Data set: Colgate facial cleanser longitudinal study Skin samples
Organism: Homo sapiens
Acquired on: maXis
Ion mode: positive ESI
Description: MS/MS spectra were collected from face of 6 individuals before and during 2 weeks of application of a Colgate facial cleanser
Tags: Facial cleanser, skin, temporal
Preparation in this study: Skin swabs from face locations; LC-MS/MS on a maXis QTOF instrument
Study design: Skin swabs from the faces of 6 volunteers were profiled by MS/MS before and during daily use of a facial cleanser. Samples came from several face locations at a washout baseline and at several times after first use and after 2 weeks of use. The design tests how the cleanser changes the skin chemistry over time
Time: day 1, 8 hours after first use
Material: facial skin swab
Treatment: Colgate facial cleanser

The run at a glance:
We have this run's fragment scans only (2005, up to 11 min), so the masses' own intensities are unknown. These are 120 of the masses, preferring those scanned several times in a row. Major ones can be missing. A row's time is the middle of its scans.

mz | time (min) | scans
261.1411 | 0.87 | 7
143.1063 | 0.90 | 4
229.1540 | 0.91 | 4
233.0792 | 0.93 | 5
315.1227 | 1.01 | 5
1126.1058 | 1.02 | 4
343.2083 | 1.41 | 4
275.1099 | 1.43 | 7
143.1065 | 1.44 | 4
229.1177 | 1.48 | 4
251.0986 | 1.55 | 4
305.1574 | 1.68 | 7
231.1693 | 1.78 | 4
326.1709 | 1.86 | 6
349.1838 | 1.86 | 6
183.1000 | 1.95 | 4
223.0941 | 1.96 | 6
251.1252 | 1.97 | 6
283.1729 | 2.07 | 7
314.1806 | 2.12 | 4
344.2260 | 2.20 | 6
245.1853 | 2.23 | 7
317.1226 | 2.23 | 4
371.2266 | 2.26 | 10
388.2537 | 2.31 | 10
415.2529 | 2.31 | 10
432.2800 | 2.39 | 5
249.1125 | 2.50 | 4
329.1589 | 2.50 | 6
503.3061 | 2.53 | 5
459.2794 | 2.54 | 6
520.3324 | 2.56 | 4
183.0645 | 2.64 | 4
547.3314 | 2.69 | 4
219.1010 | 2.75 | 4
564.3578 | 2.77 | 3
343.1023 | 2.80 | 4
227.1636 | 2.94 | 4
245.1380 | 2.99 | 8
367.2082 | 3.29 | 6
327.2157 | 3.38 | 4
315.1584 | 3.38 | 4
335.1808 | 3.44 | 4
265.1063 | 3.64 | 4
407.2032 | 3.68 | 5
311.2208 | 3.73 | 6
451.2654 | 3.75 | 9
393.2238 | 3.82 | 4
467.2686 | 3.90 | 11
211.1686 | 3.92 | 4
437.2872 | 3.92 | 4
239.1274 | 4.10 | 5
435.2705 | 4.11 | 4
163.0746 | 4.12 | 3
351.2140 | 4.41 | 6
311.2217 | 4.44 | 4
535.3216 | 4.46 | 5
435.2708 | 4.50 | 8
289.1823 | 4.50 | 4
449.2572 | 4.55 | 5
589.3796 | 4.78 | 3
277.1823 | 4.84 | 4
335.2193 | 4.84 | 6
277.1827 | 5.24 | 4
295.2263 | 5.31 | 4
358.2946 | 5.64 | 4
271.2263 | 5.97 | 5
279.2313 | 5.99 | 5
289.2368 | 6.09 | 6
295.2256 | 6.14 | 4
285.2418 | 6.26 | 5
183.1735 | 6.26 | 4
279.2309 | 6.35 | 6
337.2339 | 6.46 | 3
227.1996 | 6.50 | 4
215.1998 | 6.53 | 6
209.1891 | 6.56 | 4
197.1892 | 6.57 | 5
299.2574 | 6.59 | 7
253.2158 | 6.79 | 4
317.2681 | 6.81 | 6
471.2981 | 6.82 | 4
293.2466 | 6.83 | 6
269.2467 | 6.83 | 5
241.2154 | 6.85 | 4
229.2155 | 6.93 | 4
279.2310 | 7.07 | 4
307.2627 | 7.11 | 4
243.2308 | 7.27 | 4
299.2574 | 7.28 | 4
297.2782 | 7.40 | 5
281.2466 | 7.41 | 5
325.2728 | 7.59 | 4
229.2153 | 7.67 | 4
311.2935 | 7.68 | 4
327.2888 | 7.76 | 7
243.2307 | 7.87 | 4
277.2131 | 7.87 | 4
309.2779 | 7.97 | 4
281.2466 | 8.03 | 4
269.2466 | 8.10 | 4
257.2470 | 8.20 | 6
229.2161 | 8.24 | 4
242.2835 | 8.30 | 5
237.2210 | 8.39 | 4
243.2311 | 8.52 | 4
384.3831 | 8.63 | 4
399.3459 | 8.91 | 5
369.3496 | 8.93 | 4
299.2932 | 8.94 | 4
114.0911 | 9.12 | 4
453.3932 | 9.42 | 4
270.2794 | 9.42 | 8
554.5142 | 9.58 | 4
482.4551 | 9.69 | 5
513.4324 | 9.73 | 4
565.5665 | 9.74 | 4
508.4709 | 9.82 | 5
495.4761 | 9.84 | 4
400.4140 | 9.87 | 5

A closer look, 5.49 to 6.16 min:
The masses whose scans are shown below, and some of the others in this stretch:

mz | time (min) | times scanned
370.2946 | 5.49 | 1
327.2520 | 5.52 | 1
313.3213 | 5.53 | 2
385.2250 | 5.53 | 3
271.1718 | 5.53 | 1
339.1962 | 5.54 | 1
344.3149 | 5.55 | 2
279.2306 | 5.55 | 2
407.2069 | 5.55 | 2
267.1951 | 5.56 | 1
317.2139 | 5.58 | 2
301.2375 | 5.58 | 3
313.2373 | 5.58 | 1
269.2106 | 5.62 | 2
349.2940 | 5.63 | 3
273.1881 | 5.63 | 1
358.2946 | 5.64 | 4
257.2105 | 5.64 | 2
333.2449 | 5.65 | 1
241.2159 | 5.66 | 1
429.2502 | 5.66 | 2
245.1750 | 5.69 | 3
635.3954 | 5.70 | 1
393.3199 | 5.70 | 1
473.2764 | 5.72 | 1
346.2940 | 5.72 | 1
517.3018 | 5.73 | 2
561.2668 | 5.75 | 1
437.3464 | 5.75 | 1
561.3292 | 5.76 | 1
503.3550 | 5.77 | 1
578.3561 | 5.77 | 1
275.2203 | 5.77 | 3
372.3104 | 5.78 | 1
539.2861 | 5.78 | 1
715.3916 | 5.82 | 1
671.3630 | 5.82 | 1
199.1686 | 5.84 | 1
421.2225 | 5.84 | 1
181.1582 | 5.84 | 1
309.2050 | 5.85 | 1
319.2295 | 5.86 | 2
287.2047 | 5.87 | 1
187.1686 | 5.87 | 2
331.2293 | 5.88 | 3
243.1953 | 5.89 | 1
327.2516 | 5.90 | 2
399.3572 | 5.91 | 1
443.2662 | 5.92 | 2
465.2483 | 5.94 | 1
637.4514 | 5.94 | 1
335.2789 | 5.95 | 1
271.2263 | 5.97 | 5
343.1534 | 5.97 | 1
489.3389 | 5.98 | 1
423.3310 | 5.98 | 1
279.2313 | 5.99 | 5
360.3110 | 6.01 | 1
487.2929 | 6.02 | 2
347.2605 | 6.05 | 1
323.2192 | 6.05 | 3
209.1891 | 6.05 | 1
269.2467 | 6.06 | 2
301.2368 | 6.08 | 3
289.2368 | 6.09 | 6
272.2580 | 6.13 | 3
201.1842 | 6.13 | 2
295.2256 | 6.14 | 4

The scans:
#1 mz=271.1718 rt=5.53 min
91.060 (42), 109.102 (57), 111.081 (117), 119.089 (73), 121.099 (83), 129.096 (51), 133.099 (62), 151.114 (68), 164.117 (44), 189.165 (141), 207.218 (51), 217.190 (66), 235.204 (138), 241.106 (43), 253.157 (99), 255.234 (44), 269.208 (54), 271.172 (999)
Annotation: Fragments with one fitting formula: 111.081 C7H11O+, 109.102 C8H13+. Formula: undetermined. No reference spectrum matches.

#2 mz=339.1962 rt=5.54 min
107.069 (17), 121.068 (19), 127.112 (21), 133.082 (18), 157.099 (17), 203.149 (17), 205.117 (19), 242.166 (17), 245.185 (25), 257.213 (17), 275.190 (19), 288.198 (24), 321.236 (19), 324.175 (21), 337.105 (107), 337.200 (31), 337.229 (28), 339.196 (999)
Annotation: Fragments with one fitting formula: 127.112 C8H15O+, 107.069 C4H11O3+. Formula: undetermined. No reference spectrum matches.

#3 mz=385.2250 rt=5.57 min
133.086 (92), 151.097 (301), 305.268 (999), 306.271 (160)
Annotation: [M+H]+ of C17H36O7S; a weak lead is 2-[2-(2-undecoxyethoxy)ethoxy]ethyl hydrogen sulfate, CCCCCCCCCCCOCCOCCOCCOS(=O)(=O)O or something close to it. Estimated probability 0.62. Class: Organic sulfuric acids and derivatives.
Peak formulas, by exact mass: 133.086 C6H13O3+; 151.097 C6H15O4+; 305.268 C17H37O4+ loss of SO3

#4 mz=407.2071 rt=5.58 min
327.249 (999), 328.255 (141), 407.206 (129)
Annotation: Comes out with scan 3, and together they fit one molecule, C17H36O7S, as [M+H]+ there and [M+Na]+ here. The ion is then C17H36NaO7S+.
Structure candidates for C17H36O7S [M+Na]+, most likely first: 2-[2-(2-undecoxyethoxy)ethoxy]ethyl hydrogen sulfate, CCCCCCCCCCCOCCOCCOCCOS(=O)(=O)O 0.46; other 0.54
Peak formulas, by exact mass: 327.249 C17H36NaO4+ loss of SO3; 407.206 C17H36NaO7S+ (precursor)

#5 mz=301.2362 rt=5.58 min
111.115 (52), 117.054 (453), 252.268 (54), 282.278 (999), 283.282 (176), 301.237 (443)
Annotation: Fragments with one fitting formula: 117.054 C5H9O3+, 111.115 C8H15+. Formula: undetermined. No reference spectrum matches.

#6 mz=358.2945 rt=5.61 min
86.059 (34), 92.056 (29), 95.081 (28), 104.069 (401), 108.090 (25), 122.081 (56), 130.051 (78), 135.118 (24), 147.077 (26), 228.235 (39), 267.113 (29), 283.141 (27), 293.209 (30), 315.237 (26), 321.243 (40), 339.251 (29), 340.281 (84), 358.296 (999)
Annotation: The ion is C20H40NO4+. Estimated probability 0.95.
Peak formulas, by exact mass: 86.059 C4H8NO+; 104.069 C4H10NO2+; 122.081 C4H12NO3+; 130.051 C5H8NO3+; 340.281 C20H38NO3+ loss of H2O; 358.296 C20H40NO4+ (precursor)

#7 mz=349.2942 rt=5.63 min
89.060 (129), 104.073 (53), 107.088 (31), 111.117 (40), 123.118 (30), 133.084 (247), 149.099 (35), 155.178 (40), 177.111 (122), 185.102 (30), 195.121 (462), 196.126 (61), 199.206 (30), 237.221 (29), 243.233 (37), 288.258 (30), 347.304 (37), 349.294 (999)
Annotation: C19H41O5+; most likely C19H40O5 as [M+H]+. No structure assigned. Estimated probability 0.93. Class: Organooxygen compounds.
Structure candidates for C19H40O5 [M+H]+, most likely first: 2-[2-[2-(2-undecoxyethoxy)ethoxy]ethoxy]ethanol, CCCCCCCCCCCOCCOCCOCCOCCO 0.38; 2-[2-[2-[2-(3-methyldecoxy)ethoxy]ethoxy]ethoxy]ethanol, CCCCCCCC(C)CCOCCOCCOCCOCCO 0.06; 2-[2-[2-[2-(2-methyldecoxy)ethoxy]ethoxy]ethoxy]ethanol, CCCCCCCCC(C)COCCOCCOCCOCCO 0.06; 2-[2-[2-[2-(7-methyldecoxy)ethoxy]ethoxy]ethoxy]ethanol, CCCC(C)CCCCCCOCCOCCOCCOCCO 0.03; other 0.47
Peak formulas, by exact mass: 111.117 C8H15+; 123.118 C9H15+; 155.178 C11H23+; 195.121 C8H19O5+; 199.206 C13H27O+; 237.221 C16H29O+; 243.233 C15H31O2+; 349.294 C19H41O5+ (precursor)

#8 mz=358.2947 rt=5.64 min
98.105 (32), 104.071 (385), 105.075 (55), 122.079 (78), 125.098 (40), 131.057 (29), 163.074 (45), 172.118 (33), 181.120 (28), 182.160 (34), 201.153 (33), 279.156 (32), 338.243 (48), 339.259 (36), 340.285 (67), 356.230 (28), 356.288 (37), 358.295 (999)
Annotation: The ion is C20H40NO4+. Estimated probability 0.93.
Peak formulas, by exact mass: 104.071 C4H10NO2+; 163.074 C10H11O2+; 340.285 C20H38NO3+ loss of H2O

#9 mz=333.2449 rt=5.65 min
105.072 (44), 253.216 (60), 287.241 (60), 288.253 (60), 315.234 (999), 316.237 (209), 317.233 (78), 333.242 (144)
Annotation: Ion formula probably C21H33O3+. This scan alone may not settle the call.

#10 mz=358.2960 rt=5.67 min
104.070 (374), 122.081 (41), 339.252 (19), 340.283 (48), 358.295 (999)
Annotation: The ion is C20H40NO4+. Estimated probability 0.99.
Peak formulas, by exact mass: 104.070 C4H10NO2+; 122.081 C4H12NO3+; 340.283 C20H38NO3+ loss of H2O; 358.295 C20H40NO4+ (precursor)

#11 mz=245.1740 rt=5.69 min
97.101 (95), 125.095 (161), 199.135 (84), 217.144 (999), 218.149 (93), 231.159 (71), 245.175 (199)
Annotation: Tentative: Diethyl azelate (C13H24O4, [M+H]+), CCOC(=O)CCCCCCCC(=O)OCC, or a close isomer.
Peak formulas, by exact mass: 97.101 C7H13+; 125.095 C8H13O+; 217.144 C11H21O4+ loss of C2H4; 245.175 C13H25O4+ (precursor)

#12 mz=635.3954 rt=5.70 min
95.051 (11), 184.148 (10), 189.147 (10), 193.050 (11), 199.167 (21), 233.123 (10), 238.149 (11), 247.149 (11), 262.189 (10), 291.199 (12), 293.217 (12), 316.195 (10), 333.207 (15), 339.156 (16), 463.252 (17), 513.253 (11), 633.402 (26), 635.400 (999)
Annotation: The ion is C30H60NaO12+. Another ion of the same compound would help confirm this.

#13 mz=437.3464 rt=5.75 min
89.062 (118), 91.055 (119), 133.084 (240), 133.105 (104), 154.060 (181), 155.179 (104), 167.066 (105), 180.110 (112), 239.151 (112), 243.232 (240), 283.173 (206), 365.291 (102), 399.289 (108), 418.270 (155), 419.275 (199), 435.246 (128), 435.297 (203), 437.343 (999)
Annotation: Ion formula probably C23H49O7+.

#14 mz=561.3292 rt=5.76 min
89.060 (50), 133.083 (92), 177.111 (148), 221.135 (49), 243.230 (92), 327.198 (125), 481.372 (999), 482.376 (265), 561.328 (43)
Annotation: [M+H]+ of C25H52O11S; probably CCCCCCCCCCCOCCOCCOCCOCCOCCOCCOCCOS(=O)(=O)O or a near isomer. Estimated probability 0.73. Class: Organic sulfuric acids and derivatives.
Peak formulas, by exact mass: 89.060 C4H9O2+; 177.111 C8H17O4+; 221.135 C14H21S+; 243.230 C15H31O2+; 327.198 C14H31O8+; 481.372 C25H53O8+ loss of SO3; 561.328 C25H53O11S+ (precursor)

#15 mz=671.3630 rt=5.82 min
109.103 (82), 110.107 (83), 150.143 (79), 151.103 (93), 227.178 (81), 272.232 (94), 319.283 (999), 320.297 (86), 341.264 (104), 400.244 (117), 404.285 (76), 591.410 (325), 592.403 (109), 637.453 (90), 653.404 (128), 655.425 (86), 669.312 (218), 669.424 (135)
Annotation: Ion formula probably C29H60NaO13S+. Another ion of the same compound would help confirm this. Estimated probability 0.68.
Peak formulas, by exact mass: 319.283 C18H39O4+; 341.264 C18H38NaO4+; 591.410 C29H60NaO10+ loss of SO3

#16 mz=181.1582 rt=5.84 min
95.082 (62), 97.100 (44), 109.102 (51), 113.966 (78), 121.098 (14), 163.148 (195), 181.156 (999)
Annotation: Losses from the precursor: H2O to 163.148. Fragments with one fitting formula: 163.148 C12H19+, 97.100 C7H13+. Formula: undetermined. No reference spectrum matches.

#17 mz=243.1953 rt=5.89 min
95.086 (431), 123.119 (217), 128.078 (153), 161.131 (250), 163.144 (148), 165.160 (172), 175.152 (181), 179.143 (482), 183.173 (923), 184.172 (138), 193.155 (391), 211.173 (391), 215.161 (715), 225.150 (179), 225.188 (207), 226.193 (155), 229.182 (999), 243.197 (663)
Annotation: C14H27O3+; most likely C14H26O3 as [M+H]+. No structure assigned.

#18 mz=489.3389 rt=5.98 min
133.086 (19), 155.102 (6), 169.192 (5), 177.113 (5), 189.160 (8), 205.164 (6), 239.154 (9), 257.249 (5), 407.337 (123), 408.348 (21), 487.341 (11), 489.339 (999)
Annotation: Ion formula probably C24H50NaO8+. Another ion of the same compound would help confirm this. Estimated probability 0.77.
Peak formulas, by exact mass: 133.086 C6H13O3+; 177.113 C8H17O4+; 257.249 C16H33O2+; 407.337 C22H47O6+ loss of C2H3NaO2; 489.339 C24H50NaO8+ (precursor)

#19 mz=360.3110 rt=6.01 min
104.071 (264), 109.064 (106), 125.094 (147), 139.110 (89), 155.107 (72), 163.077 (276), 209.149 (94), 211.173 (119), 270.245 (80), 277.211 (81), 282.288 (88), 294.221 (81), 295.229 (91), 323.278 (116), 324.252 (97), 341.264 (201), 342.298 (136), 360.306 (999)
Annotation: Ion formula probably C20H42NO4+. This scan alone may not settle the call.

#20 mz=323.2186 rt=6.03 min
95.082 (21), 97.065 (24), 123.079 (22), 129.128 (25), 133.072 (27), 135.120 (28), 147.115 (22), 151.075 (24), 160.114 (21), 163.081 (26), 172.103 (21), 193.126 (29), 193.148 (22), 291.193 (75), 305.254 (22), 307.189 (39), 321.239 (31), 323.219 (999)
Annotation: Ion formula probably C19H31O4+. This scan alone may not settle the call.

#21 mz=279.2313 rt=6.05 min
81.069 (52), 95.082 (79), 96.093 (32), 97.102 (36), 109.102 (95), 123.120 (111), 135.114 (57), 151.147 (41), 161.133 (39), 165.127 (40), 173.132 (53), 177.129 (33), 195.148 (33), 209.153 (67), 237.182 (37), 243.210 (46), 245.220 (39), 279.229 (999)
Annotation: The ion is C18H31O2+.

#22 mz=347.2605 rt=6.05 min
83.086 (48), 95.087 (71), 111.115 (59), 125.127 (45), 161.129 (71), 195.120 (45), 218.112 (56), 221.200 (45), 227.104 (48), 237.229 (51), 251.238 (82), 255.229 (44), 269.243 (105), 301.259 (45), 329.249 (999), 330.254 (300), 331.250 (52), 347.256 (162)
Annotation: Ion formula probably C19H39O3S+. Estimated probability 0.82.
Peak formulas, by exact mass: 83.086 C6H11+; 111.115 C8H15+; 251.238 C17H31O+; 255.229 C16H31O2+ loss of C3H8OS; 329.249 C19H37O2S+ loss of H2O; 347.256 C19H39O3S+ (precursor)

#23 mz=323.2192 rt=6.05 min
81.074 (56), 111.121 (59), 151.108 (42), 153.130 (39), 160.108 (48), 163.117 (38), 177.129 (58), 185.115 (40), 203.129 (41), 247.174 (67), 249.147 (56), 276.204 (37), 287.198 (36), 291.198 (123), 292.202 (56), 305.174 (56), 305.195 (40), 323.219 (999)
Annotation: Ion formula probably C19H31O4+. This scan alone may not settle the call.

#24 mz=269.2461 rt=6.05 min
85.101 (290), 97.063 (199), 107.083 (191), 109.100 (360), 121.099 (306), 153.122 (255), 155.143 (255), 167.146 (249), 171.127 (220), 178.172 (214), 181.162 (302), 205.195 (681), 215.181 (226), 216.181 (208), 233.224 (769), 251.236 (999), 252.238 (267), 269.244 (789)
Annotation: The ion is C17H33O2+.

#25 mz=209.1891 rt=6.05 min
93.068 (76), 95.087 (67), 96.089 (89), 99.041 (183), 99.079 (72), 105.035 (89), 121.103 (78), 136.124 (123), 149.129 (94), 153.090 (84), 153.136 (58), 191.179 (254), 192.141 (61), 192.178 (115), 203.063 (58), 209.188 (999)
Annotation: Ion formula probably C14H25O+. Possibly formed in the source.

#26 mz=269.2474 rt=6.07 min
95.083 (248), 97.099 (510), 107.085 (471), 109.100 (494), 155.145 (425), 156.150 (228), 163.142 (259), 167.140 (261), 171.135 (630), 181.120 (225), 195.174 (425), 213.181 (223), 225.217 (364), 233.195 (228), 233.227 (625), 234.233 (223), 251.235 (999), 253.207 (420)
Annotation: Losses from the precursor: 2 H2O to 233.227. Formula: undetermined. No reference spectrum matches.

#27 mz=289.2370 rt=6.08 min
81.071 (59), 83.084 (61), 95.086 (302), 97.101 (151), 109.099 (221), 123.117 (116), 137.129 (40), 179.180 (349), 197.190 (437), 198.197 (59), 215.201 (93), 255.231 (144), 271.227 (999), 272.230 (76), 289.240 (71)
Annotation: A weak lead: MG 13:0, C16H32O4, [M+H]+. Estimated probability 0.60.
Peak formulas, by exact mass: 83.084 C6H11+; 95.086 C7H11+; 97.101 C7H13+; 123.117 C9H15+; 179.180 C13H23+; 197.190 C13H25O+ loss of C3H8O3; 215.201 C13H27O2+ loss of C3H6O2; 271.227 C16H31O3+ loss of H2O

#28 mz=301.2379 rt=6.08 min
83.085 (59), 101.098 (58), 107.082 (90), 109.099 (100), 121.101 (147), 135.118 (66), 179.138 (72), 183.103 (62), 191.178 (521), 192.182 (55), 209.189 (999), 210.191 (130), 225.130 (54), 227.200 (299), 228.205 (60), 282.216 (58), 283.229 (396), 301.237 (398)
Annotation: The ion is C17H33O4+. This scan alone may not settle the call. Estimated probability 0.95.
Peak formulas, by exact mass: 83.085 C6H11+; 121.101 C9H13+; 135.118 C10H15+; 191.178 C14H23+; 209.189 C14H25O+ loss of C3H8O3; 227.200 C14H27O2+ loss of C3H6O2; 301.237 C17H33O4+ (precursor)

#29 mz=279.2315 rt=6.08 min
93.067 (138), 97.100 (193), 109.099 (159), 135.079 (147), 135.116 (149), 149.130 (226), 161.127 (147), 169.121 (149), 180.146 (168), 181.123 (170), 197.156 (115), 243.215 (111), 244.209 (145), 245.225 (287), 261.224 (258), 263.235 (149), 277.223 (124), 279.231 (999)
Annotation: The ion is C18H31O2+.

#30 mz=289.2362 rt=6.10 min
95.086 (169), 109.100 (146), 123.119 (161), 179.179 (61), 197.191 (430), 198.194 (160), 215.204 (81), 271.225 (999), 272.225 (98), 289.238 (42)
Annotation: A weak lead: MG 13:0, C16H32O4, [M+H]+. This scan alone may not settle the call. Estimated probability 0.68.
Peak formulas, by exact mass: 95.086 C7H11+; 109.100 C8H13+; 179.179 C13H23+; 271.225 C16H31O3+ loss of H2O; 289.238 C16H33O4+ (precursor)

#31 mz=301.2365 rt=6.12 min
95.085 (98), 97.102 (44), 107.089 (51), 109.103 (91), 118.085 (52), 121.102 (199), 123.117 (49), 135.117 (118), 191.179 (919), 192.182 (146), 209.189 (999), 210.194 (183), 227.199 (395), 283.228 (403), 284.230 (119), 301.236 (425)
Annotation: A weak lead: MG 14:1, C17H32O4, [M+H]+. Estimated probability 0.50.
Peak formulas, by exact mass: 95.085 C7H11+; 121.102 C9H13+; 123.117 C9H15+; 135.117 C10H15+; 191.179 C14H23+; 209.189 C14H25O+ loss of C3H8O3; 227.199 C14H27O2+ loss of C3H6O2; 283.228 C17H31O3+ loss of H2O; 301.236 C17H33O4+ (precursor)

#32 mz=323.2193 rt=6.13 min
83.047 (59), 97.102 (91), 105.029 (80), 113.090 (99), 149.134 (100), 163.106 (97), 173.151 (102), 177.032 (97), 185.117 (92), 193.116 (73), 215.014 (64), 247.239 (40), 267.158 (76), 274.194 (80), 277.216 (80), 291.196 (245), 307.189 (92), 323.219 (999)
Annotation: Appears at about the same time as scan 31, and together they fit one molecule, C17H32O4, as [M+H]+ there and [M+Na]+ here. Without that clue: Ion formula probably C19H31O4+. This scan alone may not settle the call.

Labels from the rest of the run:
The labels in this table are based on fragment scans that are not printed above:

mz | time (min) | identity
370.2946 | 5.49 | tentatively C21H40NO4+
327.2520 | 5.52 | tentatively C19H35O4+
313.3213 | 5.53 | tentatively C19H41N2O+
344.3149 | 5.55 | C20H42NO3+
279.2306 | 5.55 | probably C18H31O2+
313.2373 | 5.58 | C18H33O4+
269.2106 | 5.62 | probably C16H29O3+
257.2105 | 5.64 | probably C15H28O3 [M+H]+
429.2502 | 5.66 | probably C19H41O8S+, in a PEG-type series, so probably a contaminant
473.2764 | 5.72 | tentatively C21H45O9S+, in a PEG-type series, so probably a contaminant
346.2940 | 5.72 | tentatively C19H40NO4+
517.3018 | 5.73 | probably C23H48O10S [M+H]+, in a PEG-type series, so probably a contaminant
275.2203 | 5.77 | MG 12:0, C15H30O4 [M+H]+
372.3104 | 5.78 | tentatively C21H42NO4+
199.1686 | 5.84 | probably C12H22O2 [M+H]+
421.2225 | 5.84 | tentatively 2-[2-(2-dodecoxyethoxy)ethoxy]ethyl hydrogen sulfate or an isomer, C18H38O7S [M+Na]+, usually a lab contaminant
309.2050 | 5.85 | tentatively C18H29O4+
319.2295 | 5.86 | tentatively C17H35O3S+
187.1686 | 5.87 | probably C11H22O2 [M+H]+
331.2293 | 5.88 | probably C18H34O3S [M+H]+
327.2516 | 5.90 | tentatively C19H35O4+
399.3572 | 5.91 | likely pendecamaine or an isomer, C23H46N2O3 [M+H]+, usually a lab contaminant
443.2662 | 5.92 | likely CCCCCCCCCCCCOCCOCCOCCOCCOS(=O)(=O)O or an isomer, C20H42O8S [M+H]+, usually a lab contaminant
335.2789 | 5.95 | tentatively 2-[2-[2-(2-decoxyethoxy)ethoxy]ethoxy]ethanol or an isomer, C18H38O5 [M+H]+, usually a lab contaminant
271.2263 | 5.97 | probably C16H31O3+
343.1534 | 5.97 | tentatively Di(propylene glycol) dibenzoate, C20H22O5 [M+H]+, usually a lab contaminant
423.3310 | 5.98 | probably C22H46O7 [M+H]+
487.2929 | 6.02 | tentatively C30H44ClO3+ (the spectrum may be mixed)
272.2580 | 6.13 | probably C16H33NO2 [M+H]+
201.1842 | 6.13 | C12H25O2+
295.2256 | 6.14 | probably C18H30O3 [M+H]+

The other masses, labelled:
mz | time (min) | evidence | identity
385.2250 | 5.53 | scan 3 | tentatively 2-[2-(2-undecoxyethoxy)ethoxy]ethyl hydrogen sulfate or an isomer, C17H36O7S [M+H]+, usually a lab contaminant
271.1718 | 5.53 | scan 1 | unassigned
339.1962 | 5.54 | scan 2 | unassigned
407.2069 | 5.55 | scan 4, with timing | probably [M+Na]+ of the molecule that gives 385.2250 (C17H36O7S), usually a lab contaminant
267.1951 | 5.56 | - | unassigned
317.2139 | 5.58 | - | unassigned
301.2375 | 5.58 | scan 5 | unassigned
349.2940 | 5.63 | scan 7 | probably C19H40O5 [M+H]+
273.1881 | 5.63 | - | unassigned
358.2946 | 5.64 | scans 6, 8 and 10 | C20H40NO4+
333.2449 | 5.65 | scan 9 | tentatively C21H33O3+
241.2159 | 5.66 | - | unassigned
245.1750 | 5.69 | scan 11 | tentatively Diethyl azelate or an isomer, C13H24O4 [M+H]+, usually a lab contaminant
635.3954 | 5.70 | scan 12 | probably C30H60NaO12+
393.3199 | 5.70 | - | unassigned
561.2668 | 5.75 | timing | probably [M+2Na-H]+ of the molecule that gives 517.3018 (C23H48O10S), in a PEG-type series, so probably a contaminant
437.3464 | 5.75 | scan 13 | tentatively C23H49O7+
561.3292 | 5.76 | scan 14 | likely CCCCCCCCCCCOCCOCCOCCOCCOCCOCCOCCOS(=O)(=O)O or an isomer, C25H52O11S [M+H]+, usually a lab contaminant
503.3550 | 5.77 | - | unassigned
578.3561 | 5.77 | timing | probably [M+NH4]+ of the molecule that gives 561.3292 (likely CCCCCCCCCCCOCCOCCOCCOCCOCCOCCOCCOS(=O)(=O)O or an isomer), usually a lab contaminant
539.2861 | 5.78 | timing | probably [M+Na]+ of the molecule that gives 517.3018 (C23H48O10S), in a PEG-type series, so probably a contaminant
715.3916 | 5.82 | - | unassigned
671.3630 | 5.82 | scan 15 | tentatively C29H60NaO13S+
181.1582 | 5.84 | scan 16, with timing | probably [M+H-H2O]+ of the molecule that gives 199.1686 (C12H22O2)
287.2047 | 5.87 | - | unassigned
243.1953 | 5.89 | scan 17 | probably C14H26O3 [M+H]+
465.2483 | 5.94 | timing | probably [M+Na]+ of the molecule that gives 443.2662 (likely CCCCCCCCCCCCOCCOCCOCCOCCOS(=O)(=O)O or an isomer), usually a lab contaminant
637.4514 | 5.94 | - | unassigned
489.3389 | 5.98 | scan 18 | tentatively C24H50NaO8+
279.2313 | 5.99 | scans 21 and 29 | probably C18H31O2+
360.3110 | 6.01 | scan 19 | tentatively C20H42NO4+
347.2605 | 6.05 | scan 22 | tentatively C19H39O3S+
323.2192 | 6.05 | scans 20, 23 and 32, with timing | tentatively C19H31O4+, though it may just be [M+Na]+ of the molecule that gives 301.2368 (tentatively MG 14:1)
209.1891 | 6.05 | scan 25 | tentatively C14H25O+
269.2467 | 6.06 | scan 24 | probably C17H33O2+
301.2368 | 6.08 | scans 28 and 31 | tentatively MG 14:1, C17H32O4 [M+H]+
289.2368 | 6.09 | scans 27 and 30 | tentatively MG 13:0, C16H32O4 [M+H]+, often an added standard

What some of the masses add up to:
- At 5.53 min, 2 masses probably come from one molecule, tentatively 2-[2-(2-undecoxyethoxy)ethoxy]ethyl hydrogen sulfate or an isomer (C17H36O7S), usually a lab contaminant: 385.2250 [M+H]+ and 407.2069 [M+Na]+.
- At 5.73 min, 3 masses probably come from one molecule, C23H48O10S, in a PEG-type series, so probably a contaminant: 517.3018 [M+H]+, 539.2861 [M+Na]+ and 561.2668 [M+2Na-H]+.
- At 5.76 min, 2 masses probably come from one molecule, likely CCCCCCCCCCCOCCOCCOCCOCCOCCOCCOCCOS(=O)(=O)O or an isomer (C25H52O11S), usually a lab contaminant: 561.3292 [M+H]+ and 578.3561 [M+NH4]+.
- At 5.84 min, 2 masses probably come from one molecule, C12H22O2: 199.1686 [M+H]+ and 181.1582 [M+H-H2O]+.
- At 5.92 min, 2 masses probably come from one molecule, likely CCCCCCCCCCCCOCCOCCOCCOCCOS(=O)(=O)O or an isomer (C20H42O8S), usually a lab contaminant: 443.2662 [M+H]+ and 465.2483 [M+Na]+.